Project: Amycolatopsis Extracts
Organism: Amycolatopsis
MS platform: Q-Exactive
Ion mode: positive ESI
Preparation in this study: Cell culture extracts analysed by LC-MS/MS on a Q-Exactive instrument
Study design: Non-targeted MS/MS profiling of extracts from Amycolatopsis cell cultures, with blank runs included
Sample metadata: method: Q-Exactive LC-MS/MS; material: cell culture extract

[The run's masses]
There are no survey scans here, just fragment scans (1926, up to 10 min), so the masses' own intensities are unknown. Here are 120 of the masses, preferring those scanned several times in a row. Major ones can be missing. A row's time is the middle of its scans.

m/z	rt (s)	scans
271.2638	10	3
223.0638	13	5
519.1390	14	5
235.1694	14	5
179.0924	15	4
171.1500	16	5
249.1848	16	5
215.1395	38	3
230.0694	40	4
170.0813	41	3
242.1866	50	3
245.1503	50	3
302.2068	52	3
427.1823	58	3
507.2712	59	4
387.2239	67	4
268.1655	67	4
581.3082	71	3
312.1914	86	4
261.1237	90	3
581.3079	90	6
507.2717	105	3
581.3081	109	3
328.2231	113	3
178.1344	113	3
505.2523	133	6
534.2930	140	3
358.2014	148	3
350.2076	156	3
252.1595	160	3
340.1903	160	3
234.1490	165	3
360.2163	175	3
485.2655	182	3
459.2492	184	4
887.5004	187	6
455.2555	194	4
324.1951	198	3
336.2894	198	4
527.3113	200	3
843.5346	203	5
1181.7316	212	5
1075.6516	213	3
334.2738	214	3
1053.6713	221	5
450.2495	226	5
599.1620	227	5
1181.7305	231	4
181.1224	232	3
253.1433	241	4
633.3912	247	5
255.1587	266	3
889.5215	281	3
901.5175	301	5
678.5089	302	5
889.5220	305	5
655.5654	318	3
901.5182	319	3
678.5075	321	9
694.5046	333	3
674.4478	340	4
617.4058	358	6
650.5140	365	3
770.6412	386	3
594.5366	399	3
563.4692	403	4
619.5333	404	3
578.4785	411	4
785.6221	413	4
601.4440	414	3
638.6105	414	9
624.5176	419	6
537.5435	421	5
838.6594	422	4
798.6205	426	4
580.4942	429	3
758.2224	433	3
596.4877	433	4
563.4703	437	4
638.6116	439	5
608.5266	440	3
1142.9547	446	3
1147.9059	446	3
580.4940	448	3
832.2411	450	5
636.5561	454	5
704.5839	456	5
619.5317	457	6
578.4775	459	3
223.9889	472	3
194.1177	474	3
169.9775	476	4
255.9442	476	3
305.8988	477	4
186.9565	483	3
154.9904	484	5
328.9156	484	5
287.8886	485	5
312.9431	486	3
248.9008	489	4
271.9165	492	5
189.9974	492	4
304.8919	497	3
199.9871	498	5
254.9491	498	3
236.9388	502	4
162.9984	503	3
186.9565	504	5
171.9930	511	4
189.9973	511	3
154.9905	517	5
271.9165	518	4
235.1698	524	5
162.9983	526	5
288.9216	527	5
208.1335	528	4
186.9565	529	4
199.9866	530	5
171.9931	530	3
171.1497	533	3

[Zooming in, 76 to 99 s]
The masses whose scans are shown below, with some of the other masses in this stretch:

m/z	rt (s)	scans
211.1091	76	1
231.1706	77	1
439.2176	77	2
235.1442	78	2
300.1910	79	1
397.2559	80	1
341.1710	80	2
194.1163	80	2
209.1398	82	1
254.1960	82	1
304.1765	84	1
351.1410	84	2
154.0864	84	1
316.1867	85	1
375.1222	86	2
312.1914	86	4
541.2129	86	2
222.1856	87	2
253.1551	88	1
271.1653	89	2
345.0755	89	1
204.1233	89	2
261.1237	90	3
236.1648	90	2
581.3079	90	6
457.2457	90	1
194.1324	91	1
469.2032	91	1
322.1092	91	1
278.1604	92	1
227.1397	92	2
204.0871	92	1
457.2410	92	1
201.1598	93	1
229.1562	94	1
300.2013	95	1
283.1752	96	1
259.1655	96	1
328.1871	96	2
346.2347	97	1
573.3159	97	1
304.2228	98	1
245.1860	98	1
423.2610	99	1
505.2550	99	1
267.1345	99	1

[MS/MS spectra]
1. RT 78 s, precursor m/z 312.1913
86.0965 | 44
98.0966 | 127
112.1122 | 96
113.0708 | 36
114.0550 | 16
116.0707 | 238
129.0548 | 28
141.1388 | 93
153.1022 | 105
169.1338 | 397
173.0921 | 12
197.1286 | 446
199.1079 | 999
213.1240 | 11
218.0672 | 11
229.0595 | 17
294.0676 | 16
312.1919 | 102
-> Likely formula C15H25N3O4 ([M+H]+, ion C15H26N3O4+). Confidence 0.87. Likely class: Carboxylic acids and derivatives.
Assigned peaks: 86.0965 = C5H12N+ | 98.0966 = C6H12N+ | 112.1122 = C7H14N+ | 116.0707 = C5H10NO2+ | 141.1388 = C8H17N2+ | 153.1022 = C8H13N2O+ | 169.1338 = C9H17N2O+ | 197.1286 = C10H17N2O2+ | 199.1079 = C9H15N2O3+ | 312.1919 = C15H26N3O4+ (precursor)
Chance of each structure for C15H25N3O4 [M+H]+: CC(C)CC1NC(C)N(CC(=O)N2CCCC2C(=O)O)C1=O (in silico): 0.14 | CC=C(NC(=O)C(N)CC(C)C)C(=O)N1CCCC1C(=O)O (in silico): 0.03 | not listed: 0.83

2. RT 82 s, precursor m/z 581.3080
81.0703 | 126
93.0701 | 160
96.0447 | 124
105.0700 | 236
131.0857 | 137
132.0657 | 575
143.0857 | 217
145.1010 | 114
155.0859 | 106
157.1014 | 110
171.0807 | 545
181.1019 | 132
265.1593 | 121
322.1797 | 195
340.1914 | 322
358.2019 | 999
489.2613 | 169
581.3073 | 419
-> Tentative formulas, best first: C29H45N2O10+ 0.11. By mass alone: 157.1014 C12H13+, 155.0859 C12H11+, 145.1010 C11H13+, 143.0857 C11H11+, 132.0657 C5H10NO3+, 131.0857 C10H11+, 105.0700 C8H9+, 96.0447 C5H6NO+, 93.0701 C7H9+, 81.0703 C6H9+.

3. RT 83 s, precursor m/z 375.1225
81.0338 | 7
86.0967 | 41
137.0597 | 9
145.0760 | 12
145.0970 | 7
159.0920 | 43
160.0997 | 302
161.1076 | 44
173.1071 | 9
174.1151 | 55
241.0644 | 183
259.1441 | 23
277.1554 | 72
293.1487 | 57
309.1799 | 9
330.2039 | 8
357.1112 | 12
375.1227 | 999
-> Tentative formulas, best first: C15H23N2O7S+ 0.56. If right, neutral C15H22N2O7S, [M+H]+. If C15H23N2O7S+: fragment formulas: 293.1487 C15H21N2O4+, 277.1554 C15H21N2O3+, 241.0644 C10H13N2O3S+, 161.1076 C10H13N2+, 159.0920 C10H11N2+, 86.0967 C5H12N+.

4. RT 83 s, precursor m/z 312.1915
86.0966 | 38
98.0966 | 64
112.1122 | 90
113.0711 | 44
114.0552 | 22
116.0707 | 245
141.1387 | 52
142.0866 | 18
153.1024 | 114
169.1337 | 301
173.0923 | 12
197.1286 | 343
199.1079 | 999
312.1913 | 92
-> Likely formula C15H25N3O4 ([M+H]+, ion C15H26N3O4+). Confidence 0.87. Likely class: Carboxylic acids and derivatives.
Assigned peaks: 98.0966 = C6H12N+ | 112.1122 = C7H14N+ | 113.0711 = C5H9N2O+ | 116.0707 = C5H10NO2+ | 141.1387 = C8H17N2+ | 153.1024 = C8H13N2O+ | 169.1337 = C9H17N2O+ | 197.1286 = C10H17N2O2+ | 199.1079 = C9H15N2O3+ | 312.1913 = C15H26N3O4+ (precursor)
Chance of each structure for C15H25N3O4 [M+H]+: CC(C)CC1NC(C)N(CC(=O)N2CCCC2C(=O)O)C1=O (in silico): 0.14 | CC=C(NC(=O)C(N)CC(C)C)C(=O)N1CCCC1C(=O)O (in silico): 0.03 | not listed: 0.83

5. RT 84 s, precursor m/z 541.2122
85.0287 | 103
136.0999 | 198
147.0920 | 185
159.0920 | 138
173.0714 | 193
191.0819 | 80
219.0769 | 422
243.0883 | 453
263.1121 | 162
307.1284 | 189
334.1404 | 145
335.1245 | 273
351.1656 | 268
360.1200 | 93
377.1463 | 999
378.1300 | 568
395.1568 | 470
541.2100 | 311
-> By mass alone: 159.0920 C10H11N2+, 147.0920 C9H11N2+, 85.0287 C4H5O2+.

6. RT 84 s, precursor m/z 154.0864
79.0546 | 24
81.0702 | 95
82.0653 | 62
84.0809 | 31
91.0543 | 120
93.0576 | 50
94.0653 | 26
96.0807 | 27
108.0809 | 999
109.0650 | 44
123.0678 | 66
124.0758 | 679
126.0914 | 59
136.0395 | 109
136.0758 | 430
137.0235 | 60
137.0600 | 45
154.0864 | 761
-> Ion formula C8H12NO2+; adduct and structure open. Confidence 0.99.
Assigned peaks: 81.0702 = C6H9+ (C2H3NO2 lost) | 82.0653 = C5H8N+ (C3H4O2 lost) | 91.0543 = C7H7+ (CH5NO2 lost) | 108.0809 = C7H10N+ (CH2O2 lost) | 109.0650 = C7H9O+ (CH3NO lost) | 124.0758 = C7H10NO+ (CH2O lost) | 126.0914 = C7H12NO+ (CO lost) | 136.0758 = C8H10NO+ (H2O lost) | 137.0600 = C8H9O2+ (NH3 lost) | 154.0864 = C8H12NO2+ (precursor)

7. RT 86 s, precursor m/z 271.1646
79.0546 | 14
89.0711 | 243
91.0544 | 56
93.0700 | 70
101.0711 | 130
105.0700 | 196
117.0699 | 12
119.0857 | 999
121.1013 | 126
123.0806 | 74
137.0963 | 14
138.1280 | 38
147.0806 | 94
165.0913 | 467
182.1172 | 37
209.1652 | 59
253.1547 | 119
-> Ion formula probably C13H23N2O4+. This scan alone may not settle the call. Confidence 0.72.
Assigned peaks: 89.0711 = C3H9N2O+ | 91.0544 = C7H7+ | 93.0700 = C7H9+ | 101.0711 = C4H9N2O+ | 105.0700 = C8H9+ | 119.0857 = C9H11+ | 121.1013 = C9H13+ | 123.0806 = C8H11O+ | 147.0806 = C10H11O+ | 165.0913 = C10H13O2+ | 209.1652 = C12H21N2O+ (CH2O3 lost) | 253.1547 = C13H21N2O3+ (H2O lost)

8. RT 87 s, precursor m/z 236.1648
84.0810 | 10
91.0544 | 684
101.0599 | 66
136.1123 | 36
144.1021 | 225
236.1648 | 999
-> Likely formula C14H22NO2 ([M]+, ion C14H22NO2+). Confidence 0.72.
Assigned peaks: 91.0544 = C7H7+ | 101.0599 = C5H9O2+ | 136.1123 = C9H14N+ | 144.1021 = C7H14NO2+ (C7H8 lost) | 236.1648 = C14H22NO2+ (precursor)
Chance of each structure for C14H22NO2 [M]+: C[N+](C)(CCCCC(=O)O)Cc1ccccc1 (in silico): 0.17 | not listed: 0.83

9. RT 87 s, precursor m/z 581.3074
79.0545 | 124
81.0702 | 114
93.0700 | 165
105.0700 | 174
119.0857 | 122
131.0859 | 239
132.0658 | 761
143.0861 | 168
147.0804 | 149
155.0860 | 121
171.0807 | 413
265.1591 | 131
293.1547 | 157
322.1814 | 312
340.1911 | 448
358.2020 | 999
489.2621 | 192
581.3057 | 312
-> Tentative formulas, best first: C29H45N2O10+ 0.16. By mass alone: 155.0860 C12H11+, 143.0861 C11H11+, 132.0658 C5H10NO3+, 131.0859 C10H11+, 119.0857 C9H11+, 105.0700 C8H9+, 93.0700 C7H9+, 81.0702 C6H9+, 79.0545 C6H7+.

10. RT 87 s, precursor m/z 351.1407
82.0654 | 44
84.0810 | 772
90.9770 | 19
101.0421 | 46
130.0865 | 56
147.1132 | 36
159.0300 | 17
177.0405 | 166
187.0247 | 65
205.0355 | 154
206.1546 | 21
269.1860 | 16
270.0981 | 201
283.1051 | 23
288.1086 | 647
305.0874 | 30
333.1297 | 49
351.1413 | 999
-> Likely formula C14H26N2O4S2 ([M+H]+, ion C14H27N2O4S2+). Confidence 0.93.
Assigned peaks: 82.0654 = C5H8N+ | 84.0810 = C5H10N+ | 101.0421 = C5H9S+ | 130.0865 = C6H12NO2+ | 147.1132 = C6H15N2O2+ | 177.0405 = C7H13OS2+ | 187.0247 = C8H11OS2+ | 205.0355 = C8H13O2S2+ | 270.0981 = C13H20NOS2+ | 288.1086 = C13H22NO2S2+ (CH5NO2 lost) | 333.1297 = C14H25N2O3S2+ (H2O lost) | 351.1413 = C14H27N2O4S2+ (precursor)

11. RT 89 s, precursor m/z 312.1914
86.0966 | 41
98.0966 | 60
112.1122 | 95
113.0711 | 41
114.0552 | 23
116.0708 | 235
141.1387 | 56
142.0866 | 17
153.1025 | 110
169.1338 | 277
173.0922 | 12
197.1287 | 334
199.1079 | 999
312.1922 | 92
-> Likely formula C15H25N3O4 ([M+H]+, ion C15H26N3O4+). Confidence 0.87. Likely class: Carboxylic acids and derivatives.
Assigned peaks: 86.0966 = C5H12N+ | 98.0966 = C6H12N+ | 112.1122 = C7H14N+ | 113.0711 = C5H9N2O+ | 116.0708 = C5H10NO2+ | 141.1387 = C8H17N2+ | 153.1025 = C8H13N2O+ | 169.1338 = C9H17N2O+ | 197.1287 = C10H17N2O2+ | 199.1079 = C9H15N2O3+ | 312.1922 = C15H26N3O4+ (precursor)
Chance of each structure for C15H25N3O4 [M+H]+: CC(C)CC1NC(C)N(CC(=O)N2CCCC2C(=O)O)C1=O (in silico): 0.14 | CC=C(NC(=O)C(N)CC(C)C)C(=O)N1CCCC1C(=O)O (in silico): 0.03 | not listed: 0.83

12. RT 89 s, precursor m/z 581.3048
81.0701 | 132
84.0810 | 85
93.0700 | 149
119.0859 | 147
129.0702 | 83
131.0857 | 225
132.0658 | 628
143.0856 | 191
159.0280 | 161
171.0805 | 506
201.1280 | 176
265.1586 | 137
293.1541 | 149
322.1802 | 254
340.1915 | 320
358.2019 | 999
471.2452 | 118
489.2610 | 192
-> By mass alone: 143.0856 C11H11+, 132.0658 C5H10NO3+, 131.0857 C10H11+, 129.0702 C10H9+, 119.0859 C9H11+, 93.0700 C7H9+, 84.0810 C5H10N+, 81.0701 C6H9+.

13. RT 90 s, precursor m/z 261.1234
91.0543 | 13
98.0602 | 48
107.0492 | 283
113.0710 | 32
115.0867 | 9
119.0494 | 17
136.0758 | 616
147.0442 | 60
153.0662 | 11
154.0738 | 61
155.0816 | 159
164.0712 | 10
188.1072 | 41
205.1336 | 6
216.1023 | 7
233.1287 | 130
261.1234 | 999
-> C14H16N2O3, [M+H]+: cyclo(tyrosyl-prolyl) or an isomer (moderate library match). O=C1C(Cc2ccc(O)cc2)N=C(O)C2CCCN12.
Assigned peaks: 98.0602 = C5H8NO+ | 107.0492 = C7H7O+ | 113.0710 = C5H9N2O+ | 119.0494 = C8H7O+ | 136.0758 = C8H10NO+ | 147.0442 = C9H7O2+ | 155.0816 = C7H11N2O2+ | 188.1072 = C12H14NO+ (C2H3NO2 lost) | 233.1287 = C13H17N2O2+ (CO lost) | 261.1234 = C14H17N2O3+ (precursor)

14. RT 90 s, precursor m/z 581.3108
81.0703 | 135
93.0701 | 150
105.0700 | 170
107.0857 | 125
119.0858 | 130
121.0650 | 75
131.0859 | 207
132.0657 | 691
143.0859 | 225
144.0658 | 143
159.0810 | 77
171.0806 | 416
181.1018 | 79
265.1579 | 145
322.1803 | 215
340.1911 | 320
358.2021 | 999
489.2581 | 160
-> By mass alone: 144.0658 C6H10NO3+, 143.0859 C11H11+, 132.0657 C5H10NO3+, 131.0859 C10H11+, 121.0650 C8H9O+, 119.0858 C9H11+, 107.0857 C8H11+, 105.0700 C8H9+, 93.0701 C7H9+, 81.0703 C6H9+.

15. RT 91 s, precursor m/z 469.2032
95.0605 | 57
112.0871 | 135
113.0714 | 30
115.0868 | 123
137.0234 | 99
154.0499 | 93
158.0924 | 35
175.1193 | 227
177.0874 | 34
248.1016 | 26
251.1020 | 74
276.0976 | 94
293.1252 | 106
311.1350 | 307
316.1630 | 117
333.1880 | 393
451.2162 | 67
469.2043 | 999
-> Likely formula C19H28N6O8 ([M+H]+, ion C19H29N6O8+). Confidence 0.97. Likely class: Carboxylic acids and derivatives.
Assigned peaks: 95.0605 = C5H7N2+ | 112.0871 = C5H10N3+ | 113.0714 = C5H9N2O+ | 115.0868 = C5H11N2O+ | 137.0234 = C7H5O3+ | 154.0499 = C7H8NO3+ | 158.0924 = C6H12N3O2+ | 175.1193 = C6H15N4O2+ | 177.0874 = C6H13N2O4+ | 251.1020 = C12H15N2O4+ | 276.0976 = C13H14N3O4+ | 311.1350 = C13H19N4O5+ | 316.1630 = C12H22N5O5+ | 333.1880 = C12H25N6O5+ | 469.2043 = C19H29N6O8+ (precursor)
Chance of each structure for C19H28N6O8 [M+H]+: N=C(N)NCCCC(NC(=O)c1cccc(O)c1O)C(=O)NC(CCCN(O)C=O)C(=O)O (in silico): 0.16 | not listed: 0.84

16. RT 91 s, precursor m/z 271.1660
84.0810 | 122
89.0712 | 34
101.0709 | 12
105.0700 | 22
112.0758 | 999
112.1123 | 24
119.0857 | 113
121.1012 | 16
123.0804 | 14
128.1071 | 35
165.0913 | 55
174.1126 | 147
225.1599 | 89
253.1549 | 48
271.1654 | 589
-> Likely formula C13H22N2O4 ([M+H]+, ion C13H23N2O4+). Confidence 0.96. Likely class: Carboxylic acids and derivatives.
Assigned peaks: 84.0810 = C5H10N+ | 112.0758 = C6H10NO+ | 119.0857 = C9H11+ | 165.0913 = C10H13O2+ | 174.1126 = C8H16NO3+ (C5H7NO lost) | 225.1599 = C12H21N2O2+ (CH2O2 lost) | 253.1549 = C13H21N2O3+ (H2O lost) | 271.1654 = C13H23N2O4+ (precursor)

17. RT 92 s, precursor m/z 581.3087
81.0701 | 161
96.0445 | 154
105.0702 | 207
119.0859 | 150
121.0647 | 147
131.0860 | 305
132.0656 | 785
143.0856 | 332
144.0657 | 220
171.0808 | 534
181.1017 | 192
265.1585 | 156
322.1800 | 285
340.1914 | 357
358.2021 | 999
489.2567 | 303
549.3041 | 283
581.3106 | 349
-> Ion formula probably C29H45N2O10+. This scan alone may not settle the call. Confidence 0.80.
Assigned peaks: 81.0701 = C6H9+ | 96.0445 = C5H6NO+ | 105.0702 = C8H9+ | 119.0859 = C9H11+ | 121.0647 = C8H9O+ | 131.0860 = C10H11+ | 132.0656 = C5H10NO3+ | 143.0856 = C11H11+ | 144.0657 = C6H10NO3+ | 171.0808 = C12H11O+ | 181.1017 = C14H13+ | 265.1585 = C19H21O+ | 340.1914 = C21H26NO3+ | 358.2021 = C21H28NO4+ | 489.2567 = C23H39NO10+• | 581.3106 = C29H45N2O10+ (precursor)

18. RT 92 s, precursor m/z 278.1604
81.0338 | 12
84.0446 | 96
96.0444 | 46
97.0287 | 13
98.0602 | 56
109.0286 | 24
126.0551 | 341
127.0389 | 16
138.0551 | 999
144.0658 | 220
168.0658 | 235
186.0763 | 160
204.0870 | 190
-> Likely formula C12H23NO6 ([M+H]+, ion C12H24NO6+). Confidence 0.99. Likely class: Organooxygen compounds.
Assigned peaks: 84.0446 = C4H6NO+ | 96.0444 = C5H6NO+ | 98.0602 = C5H8NO+ | 126.0551 = C6H8NO2+ | 138.0551 = C7H8NO2+ | 144.0658 = C6H10NO3+ | 204.0870 = C8H14NO5+ (C4H10O lost)
Chance of each structure for C12H23NO6 [M+H]+: CCCCOC1OC(CO)C(O)C(O)C1NC(C)=O: 0.07 | CCC(C)OC1OC(CO)C(O)C(O)C1NC(C)=O: 0.06 | not listed: 0.87

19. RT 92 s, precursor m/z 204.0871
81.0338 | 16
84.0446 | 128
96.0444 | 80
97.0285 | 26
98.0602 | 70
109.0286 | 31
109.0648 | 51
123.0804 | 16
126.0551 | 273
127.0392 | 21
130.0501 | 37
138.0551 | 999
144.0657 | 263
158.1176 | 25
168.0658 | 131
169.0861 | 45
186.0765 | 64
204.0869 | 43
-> Ion formula C8H14NO5+; adduct and structure open. Confidence 1.00. Likely class: Organooxygen compounds.
Assigned peaks: 84.0446 = C4H6NO+ | 96.0444 = C5H6NO+ | 98.0602 = C5H8NO+ | 109.0648 = C7H9O+ (CH5NO4 lost) | 126.0551 = C6H8NO2+ (C2H6O3 lost) | 138.0551 = C7H8NO2+ | 144.0657 = C6H10NO3+ (C2H4O2 lost) | 168.0658 = C8H10NO3+ (2 H2O lost) | 186.0765 = C8H12NO4+ (H2O lost) | 204.0869 = C8H14NO5+ (precursor)

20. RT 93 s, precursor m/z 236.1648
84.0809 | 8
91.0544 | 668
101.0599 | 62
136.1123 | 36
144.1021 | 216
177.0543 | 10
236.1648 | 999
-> Likely formula C14H22NO2 ([M]+, ion C14H22NO2+). Confidence 0.72.
Assigned peaks: 91.0544 = C7H7+ | 101.0599 = C5H9O2+ | 136.1123 = C9H14N+ | 144.1021 = C7H14NO2+ (C7H8 lost) | 236.1648 = C14H22NO2+ (precursor)
Chance of each structure for C14H22NO2 [M]+: C[N+](C)(CCCCC(=O)O)Cc1ccccc1 (in silico): 0.17 | not listed: 0.83

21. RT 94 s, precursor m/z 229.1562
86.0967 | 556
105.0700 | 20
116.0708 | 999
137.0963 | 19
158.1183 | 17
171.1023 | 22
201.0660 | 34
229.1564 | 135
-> Likely formula C11H20N2O3 ([M+H]+, ion C11H21N2O3+). Confidence 1.00. Likely class: Carboxylic acids and derivatives.
Assigned peaks: 86.0967 = C5H12N+ | 116.0708 = C5H10NO2+ | 229.1564 = C11H21N2O3+ (precursor)
Chance of each structure for C11H20N2O3 [M+H]+: H-Ile-Pro-OH, CCC(C)C(N)C(=O)N1CCCC1C(=O)O: 0.18 | Leucylproline, CC(C)CC(N)C(=O)N1CCCC1C(=O)O: 0.14 | not listed: 0.68

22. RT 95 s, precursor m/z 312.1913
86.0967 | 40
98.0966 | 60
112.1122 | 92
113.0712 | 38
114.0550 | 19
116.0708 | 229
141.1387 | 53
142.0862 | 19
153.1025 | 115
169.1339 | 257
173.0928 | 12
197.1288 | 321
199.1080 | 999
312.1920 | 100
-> Likely formula C15H25N3O4 ([M+H]+, ion C15H26N3O4+). Confidence 0.87. Likely class: Carboxylic acids and derivatives.
Assigned peaks: 98.0966 = C6H12N+ | 112.1122 = C7H14N+ | 116.0708 = C5H10NO2+ | 141.1387 = C8H17N2+ | 153.1025 = C8H13N2O+ | 169.1339 = C9H17N2O+ | 197.1288 = C10H17N2O2+ | 199.1080 = C9H15N2O3+ | 312.1920 = C15H26N3O4+ (precursor)
Chance of each structure for C15H25N3O4 [M+H]+: CC(C)CC1NC(C)N(CC(=O)N2CCCC2C(=O)O)C1=O (in silico): 0.14 | CC=C(NC(=O)C(N)CC(C)C)C(=O)N1CCCC1C(=O)O (in silico): 0.03 | not listed: 0.83

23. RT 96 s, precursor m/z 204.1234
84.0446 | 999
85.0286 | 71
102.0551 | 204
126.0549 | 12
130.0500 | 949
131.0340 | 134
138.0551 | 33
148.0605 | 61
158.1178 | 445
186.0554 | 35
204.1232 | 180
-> Ion formula C9H18NO4+; adduct and structure open. Confidence 1.00. Likely class: Carboxylic acids and derivatives.
Assigned peaks: 84.0446 = C4H6NO+ | 85.0286 = C4H5O2+ | 102.0551 = C4H8NO2+ | 130.0500 = C5H8NO3+ (C4H10O lost) | 131.0340 = C5H7O4+ (C4H11N lost) | 148.0605 = C5H10NO4+ (C4H8 lost) | 158.1178 = C8H16NO2+ (CH2O2 lost) | 204.1232 = C9H18NO4+ (precursor)

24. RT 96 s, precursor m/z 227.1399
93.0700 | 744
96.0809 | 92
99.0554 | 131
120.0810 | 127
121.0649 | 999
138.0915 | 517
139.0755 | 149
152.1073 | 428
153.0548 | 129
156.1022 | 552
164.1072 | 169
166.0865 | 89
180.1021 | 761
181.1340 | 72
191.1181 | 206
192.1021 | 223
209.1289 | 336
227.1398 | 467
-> Ion formula C11H19N2O3+; adduct and structure open. Confidence 1.00.
Assigned peaks: 93.0700 = C7H9+ | 96.0809 = C6H10N+ | 99.0554 = C4H7N2O+ | 120.0810 = C8H10N+ | 121.0649 = C8H9O+ | 138.0915 = C8H12NO+ (C3H7NO2 lost) | 139.0755 = C8H11O2+ (C3H8N2O lost) | 152.1073 = C9H14NO+ (C2H5NO2 lost) | 153.0548 = C8H9O3+ (C3H10N2 lost) | 156.1022 = C8H14NO2+ (C3H5NO lost) | 164.1072 = C10H14NO+ (CH5NO2 lost) | 166.0865 = C9H12NO2+ (C2H7NO lost) | 180.1021 = C10H14NO2+ (CH5NO lost) | 181.1340 = C10H17N2O+ (CH2O2 lost) | 191.1181 = C11H15N2O+ (2 H2O lost) | 192.1021 = C11H14NO2+ (H2O + NH3 lost) | 209.1289 = C11H17N2O2+ (H2O lost) | 227.1398 = C11H19N2O3+ (precursor)

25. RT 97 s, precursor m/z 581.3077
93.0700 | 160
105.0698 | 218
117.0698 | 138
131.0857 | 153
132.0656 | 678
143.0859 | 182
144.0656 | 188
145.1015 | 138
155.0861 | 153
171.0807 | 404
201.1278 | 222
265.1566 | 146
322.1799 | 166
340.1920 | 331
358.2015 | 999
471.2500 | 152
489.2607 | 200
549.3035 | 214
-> By mass alone: 155.0861 C12H11+, 145.1015 C11H13+, 144.0656 C6H10NO3+, 143.0859 C11H11+, 132.0656 C5H10NO3+, 131.0857 C10H11+, 117.0698 C9H9+, 105.0698 C8H9+, 93.0700 C7H9+.

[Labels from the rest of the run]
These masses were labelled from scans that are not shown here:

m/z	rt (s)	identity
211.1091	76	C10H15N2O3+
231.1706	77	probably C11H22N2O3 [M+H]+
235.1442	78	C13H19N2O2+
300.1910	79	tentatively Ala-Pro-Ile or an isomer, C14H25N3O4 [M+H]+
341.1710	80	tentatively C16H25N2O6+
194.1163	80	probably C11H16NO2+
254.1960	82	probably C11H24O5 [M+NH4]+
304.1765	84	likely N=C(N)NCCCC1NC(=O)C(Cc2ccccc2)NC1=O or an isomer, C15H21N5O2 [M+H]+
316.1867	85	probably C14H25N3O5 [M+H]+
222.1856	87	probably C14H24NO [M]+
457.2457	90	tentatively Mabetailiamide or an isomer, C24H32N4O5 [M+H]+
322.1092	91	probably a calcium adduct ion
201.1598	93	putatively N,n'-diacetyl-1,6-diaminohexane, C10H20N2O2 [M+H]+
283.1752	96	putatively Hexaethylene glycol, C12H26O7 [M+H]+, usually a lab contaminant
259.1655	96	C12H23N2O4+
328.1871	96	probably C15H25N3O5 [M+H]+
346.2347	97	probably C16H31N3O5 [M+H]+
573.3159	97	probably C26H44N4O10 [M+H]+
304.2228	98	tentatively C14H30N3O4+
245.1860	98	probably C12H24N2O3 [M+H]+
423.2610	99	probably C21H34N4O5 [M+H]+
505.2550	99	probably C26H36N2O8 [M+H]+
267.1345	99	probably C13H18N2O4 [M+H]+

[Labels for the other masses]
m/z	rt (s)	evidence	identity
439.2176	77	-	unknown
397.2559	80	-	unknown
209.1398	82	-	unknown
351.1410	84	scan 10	probably C14H26N2O4S2 [M+H]+
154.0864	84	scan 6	C8H12NO2+
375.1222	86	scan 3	unknown
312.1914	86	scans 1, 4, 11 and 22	probably C15H25N3O4 [M+H]+
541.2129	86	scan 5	unknown
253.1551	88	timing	probably [M+H-H2O]+ of the molecule that gives 271.1653 (C13H22N2O4)
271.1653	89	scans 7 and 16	probably C13H22N2O4 [M+H]+
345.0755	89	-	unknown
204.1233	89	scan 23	C9H18NO4+
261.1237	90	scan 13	tentatively cyclo(tyrosyl-prolyl) or an isomer, C14H16N2O3 [M+H]+
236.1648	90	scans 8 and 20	probably C14H22NO2 [M]+
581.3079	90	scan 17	tentatively C29H45N2O10+
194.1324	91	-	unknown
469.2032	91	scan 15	probably C19H28N6O8 [M+H]+
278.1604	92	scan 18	probably C12H23NO6 [M+H]+
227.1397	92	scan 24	C11H19N2O3+
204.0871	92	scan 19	C8H14NO5+
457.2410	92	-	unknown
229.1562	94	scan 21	probably C11H20N2O3 [M+H]+
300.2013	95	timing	probably [M+NH4]+ of the molecule that gives 283.1752 (putatively Hexaethylene glycol), usually a lab contaminant

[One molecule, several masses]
- At 89 s, 2 masses probably come from one molecule, C13H22N2O4: 271.1653 [M+H]+ and 253.1551 [M+H-H2O]+.
- At 96 s, 2 masses probably come from one molecule, putatively Hexaethylene glycol (C12H26O7), usually a lab contaminant: 283.1752 [M+H]+ and 300.2013 [M+NH4]+.